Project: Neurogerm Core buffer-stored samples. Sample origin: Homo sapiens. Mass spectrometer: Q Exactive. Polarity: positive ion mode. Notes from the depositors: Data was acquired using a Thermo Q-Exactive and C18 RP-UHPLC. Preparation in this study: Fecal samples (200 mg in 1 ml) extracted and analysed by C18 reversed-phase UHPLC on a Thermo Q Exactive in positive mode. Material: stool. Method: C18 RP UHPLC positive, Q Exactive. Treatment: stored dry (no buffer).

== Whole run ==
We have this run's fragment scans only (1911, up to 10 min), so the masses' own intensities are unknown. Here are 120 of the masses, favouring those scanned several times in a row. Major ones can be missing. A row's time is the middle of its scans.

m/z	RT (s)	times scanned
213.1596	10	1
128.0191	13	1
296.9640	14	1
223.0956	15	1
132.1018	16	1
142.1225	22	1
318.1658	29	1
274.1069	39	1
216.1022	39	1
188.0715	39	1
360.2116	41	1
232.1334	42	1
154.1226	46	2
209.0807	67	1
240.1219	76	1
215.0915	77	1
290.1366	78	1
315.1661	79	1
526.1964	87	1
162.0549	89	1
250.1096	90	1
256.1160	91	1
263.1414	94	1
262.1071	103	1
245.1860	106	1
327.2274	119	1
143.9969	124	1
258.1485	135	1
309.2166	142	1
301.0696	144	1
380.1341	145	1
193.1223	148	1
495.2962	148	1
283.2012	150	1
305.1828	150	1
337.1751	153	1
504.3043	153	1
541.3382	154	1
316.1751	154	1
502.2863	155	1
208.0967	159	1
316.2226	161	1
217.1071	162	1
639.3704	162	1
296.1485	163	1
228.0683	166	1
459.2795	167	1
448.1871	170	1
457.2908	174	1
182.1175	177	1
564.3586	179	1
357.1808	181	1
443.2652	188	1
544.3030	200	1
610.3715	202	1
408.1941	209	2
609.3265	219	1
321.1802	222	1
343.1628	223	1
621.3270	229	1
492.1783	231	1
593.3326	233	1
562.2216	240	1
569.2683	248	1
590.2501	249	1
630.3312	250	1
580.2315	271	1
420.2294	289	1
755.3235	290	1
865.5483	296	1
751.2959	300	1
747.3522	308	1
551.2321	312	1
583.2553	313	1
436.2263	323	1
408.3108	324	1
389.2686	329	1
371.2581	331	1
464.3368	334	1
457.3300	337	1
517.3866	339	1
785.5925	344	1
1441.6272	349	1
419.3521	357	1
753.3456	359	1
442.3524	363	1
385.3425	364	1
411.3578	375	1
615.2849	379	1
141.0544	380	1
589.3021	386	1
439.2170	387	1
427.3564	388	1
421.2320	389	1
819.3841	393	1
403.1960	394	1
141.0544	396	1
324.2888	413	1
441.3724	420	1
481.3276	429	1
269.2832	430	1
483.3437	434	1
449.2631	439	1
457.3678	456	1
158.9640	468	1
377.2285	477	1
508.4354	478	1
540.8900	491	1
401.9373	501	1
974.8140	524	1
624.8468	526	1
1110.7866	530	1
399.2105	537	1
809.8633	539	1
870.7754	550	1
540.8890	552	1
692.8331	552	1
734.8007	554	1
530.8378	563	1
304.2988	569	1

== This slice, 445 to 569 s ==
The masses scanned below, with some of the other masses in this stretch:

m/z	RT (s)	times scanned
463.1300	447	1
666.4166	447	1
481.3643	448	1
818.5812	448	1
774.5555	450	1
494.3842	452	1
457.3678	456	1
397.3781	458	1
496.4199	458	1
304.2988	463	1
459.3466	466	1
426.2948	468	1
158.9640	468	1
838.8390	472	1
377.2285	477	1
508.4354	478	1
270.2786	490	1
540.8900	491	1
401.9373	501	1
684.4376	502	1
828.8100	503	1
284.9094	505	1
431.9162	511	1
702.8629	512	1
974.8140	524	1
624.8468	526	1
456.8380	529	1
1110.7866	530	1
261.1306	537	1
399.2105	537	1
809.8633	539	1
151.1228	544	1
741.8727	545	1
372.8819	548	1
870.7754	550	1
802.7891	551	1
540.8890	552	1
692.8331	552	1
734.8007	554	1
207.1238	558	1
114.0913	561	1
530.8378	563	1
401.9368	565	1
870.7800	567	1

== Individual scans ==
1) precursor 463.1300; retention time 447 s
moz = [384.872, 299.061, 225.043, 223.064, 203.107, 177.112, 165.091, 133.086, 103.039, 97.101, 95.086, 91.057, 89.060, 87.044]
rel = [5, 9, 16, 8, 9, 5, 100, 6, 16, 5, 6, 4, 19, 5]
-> Likely siloxane background ion.

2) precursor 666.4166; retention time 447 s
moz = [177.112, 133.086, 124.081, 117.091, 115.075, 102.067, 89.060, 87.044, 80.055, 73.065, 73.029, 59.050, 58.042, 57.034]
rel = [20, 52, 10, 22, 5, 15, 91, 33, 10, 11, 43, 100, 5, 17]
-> Small ions: 133.086 C6H13O3+, 117.091 C6H13O2+, 89.060 C4H9O2+, 87.044 C4H7O2+, 73.065 C4H9O+, 73.029 C3H5O2+, 59.050 C3H7O+, 57.034 C3H5O+. Possible markers: 133.086 (polyethylene glycol unit), 89.060 (polyethylene glycol unit).

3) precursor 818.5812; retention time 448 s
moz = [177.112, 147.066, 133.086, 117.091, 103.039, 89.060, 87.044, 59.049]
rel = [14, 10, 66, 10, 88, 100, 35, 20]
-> Small ions: 133.086 C6H13O3+, 117.091 C6H13O2+, 103.039 C4H7O3+, 89.060 C4H9O2+, 87.044 C4H7O2+, 59.049 C3H7O+. Possible markers: 133.086 (polyethylene glycol unit), 89.060 (polyethylene glycol unit).

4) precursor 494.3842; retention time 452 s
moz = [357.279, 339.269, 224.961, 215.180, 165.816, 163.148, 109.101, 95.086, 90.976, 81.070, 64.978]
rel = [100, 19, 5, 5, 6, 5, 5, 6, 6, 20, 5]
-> Best ion formula, uncertain: C29H52NO5+. This scan alone may not settle the call. Much of the strong signal is not assigned to this ion.

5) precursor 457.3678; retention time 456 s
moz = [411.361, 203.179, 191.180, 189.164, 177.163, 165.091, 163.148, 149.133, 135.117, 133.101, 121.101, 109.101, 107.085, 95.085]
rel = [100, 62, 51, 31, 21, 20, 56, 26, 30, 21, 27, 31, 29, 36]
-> Ion C30H49O3+, likely [M+H]+ of C30H48O3; structure open. Class: Prenol lipids.
Peaks:
  411.361: C29H47O+ (loss of CH2O2)
  203.179: C15H23+
  191.180: C14H23+
  189.164: C14H21+
  177.163: C13H21+
  165.091: C10H13O2+
  163.148: C12H19+
  149.133: C11H17+
  135.117: C10H15+
  133.101: C10H13+
  121.101: C9H13+
  109.101: C8H13+
  107.085: C8H11+
  95.085: C7H11+

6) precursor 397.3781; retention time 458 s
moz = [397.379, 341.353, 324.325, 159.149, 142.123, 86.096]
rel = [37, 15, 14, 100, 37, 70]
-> Ion C24H49N2O2+, likely [M+H]+ of C24H48N2O2; structure open.
Candidates for C24H48N2O2 [M+H]+, with the chance of each:
  0.13 CCCCCCCCCCCCCCCC(=O)NCCCCCNC(=O)CC (in silico)
  0.87 other
Peaks:
  397.379: C24H49N2O2+ precursor
  341.353: C21H45N2O+ (loss of C3H4O)
  324.325: C21H42NO+ (loss of C3H7NO)
  159.149: C8H19N2O+
  142.123: C8H16NO+
  86.096: C5H12N+

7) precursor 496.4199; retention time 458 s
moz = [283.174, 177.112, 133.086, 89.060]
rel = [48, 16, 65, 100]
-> Ion C26H58NO7+, likely [M+NH4]+ of C26H54O7; structure open. Class: Organooxygen compounds.
Peaks:
  283.174: C12H27O7+

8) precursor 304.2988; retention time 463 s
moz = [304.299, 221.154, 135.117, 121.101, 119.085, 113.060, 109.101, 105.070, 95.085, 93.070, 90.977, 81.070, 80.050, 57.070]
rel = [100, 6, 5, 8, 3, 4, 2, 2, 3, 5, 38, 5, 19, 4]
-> Composition C21H38N+; not identified further. This scan alone may not settle the call.

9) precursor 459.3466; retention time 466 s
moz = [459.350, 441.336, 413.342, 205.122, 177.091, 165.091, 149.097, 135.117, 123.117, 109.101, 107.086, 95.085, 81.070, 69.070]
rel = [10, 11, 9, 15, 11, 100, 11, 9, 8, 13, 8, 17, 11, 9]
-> Composition C29H47O4+; not identified further. Class: Prenol lipids.
Peaks:
  459.350: C29H47O4+ precursor
  441.336: C29H45O3+ (loss of H2O)
  413.342: C28H45O2+ (loss of CH2O2)
  205.122: C13H17O2+
  177.091: C11H13O2+
  165.091: C10H13O2+
  149.097: C10H13O+
  135.117: C10H15+
  123.117: C9H15+
  109.101: C8H13+
  107.086: C8H11+
  95.085: C7H11+
  81.070: C6H9+
  69.070: C5H9+

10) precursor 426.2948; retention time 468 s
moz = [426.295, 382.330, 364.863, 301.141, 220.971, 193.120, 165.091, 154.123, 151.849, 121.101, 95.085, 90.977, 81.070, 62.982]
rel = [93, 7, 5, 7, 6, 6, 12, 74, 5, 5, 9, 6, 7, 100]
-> Small ions: 154.123 C9H16NO+, 121.101 C9H13+, 95.085 C7H11+, 81.070 C6H9+.

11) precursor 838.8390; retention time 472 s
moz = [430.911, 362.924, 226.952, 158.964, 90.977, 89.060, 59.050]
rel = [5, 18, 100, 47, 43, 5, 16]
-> Small ions: 89.060 C4H9O2+, 59.050 C3H7O+.

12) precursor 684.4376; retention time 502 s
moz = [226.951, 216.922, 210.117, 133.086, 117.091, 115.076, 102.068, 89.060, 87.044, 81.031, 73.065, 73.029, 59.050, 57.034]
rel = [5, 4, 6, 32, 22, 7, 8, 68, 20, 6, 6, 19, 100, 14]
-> Small ions: 133.086 C6H13O3+, 115.076 C6H11O2+, 89.060 C4H9O2+, 87.044 C4H7O2+, 73.065 C4H9O+, 73.029 C3H5O2+, 59.050 C3H7O+, 57.034 C3H5O+. Possible markers: 133.086 (polyethylene glycol unit), 89.060 (polyethylene glycol unit).

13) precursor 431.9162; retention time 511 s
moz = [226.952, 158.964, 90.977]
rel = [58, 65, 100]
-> Likely inorganic or metal-containing ion.

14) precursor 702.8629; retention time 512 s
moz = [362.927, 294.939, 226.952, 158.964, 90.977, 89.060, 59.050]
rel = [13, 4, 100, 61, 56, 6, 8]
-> Small ions: 89.060 C4H9O2+, 59.050 C3H7O+.

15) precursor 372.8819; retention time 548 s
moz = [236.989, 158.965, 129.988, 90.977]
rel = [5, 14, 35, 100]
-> Likely inorganic or metal-containing ion.

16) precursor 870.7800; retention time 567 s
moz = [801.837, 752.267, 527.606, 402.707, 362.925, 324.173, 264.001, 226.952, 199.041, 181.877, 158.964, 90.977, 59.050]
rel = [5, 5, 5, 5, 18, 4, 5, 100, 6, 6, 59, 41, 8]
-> Likely salt cluster ion: C9H8O17F12P2Na5K2+.

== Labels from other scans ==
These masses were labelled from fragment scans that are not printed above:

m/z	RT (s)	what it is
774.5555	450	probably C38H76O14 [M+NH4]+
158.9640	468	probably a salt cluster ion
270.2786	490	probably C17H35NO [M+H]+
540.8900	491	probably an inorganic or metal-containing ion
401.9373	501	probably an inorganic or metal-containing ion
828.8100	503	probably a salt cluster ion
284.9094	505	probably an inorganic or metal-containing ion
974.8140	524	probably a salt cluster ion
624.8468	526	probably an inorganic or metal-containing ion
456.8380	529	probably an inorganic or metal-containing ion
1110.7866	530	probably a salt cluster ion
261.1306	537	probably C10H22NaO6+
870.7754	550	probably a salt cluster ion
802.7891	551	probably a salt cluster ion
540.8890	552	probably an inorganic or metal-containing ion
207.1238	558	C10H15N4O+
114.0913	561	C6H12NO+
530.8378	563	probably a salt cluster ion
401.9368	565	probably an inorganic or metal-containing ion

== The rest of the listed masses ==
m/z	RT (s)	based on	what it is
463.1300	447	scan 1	probably a siloxane background ion
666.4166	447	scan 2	unknown
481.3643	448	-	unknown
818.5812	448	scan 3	unknown
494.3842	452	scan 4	tentatively C29H52NO5+ (the spectrum may be mixed)
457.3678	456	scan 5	probably C30H48O3 [M+H]+
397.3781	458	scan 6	probably C24H48N2O2 [M+H]+
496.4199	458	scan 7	probably C26H54O7 [M+NH4]+
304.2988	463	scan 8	probably C21H38N+
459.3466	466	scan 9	C29H47O4+
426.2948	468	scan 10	unknown
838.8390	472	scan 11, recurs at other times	unknown (perhaps background, or a peak's tail)
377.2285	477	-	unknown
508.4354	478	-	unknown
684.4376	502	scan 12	unknown
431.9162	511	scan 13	probably an inorganic or metal-containing ion
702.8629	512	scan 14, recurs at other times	unknown (perhaps background, or a peak's tail)
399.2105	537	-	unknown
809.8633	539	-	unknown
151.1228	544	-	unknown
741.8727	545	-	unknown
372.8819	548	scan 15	probably an inorganic or metal-containing ion
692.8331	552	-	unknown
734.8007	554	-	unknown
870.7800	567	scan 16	probably a salt cluster ion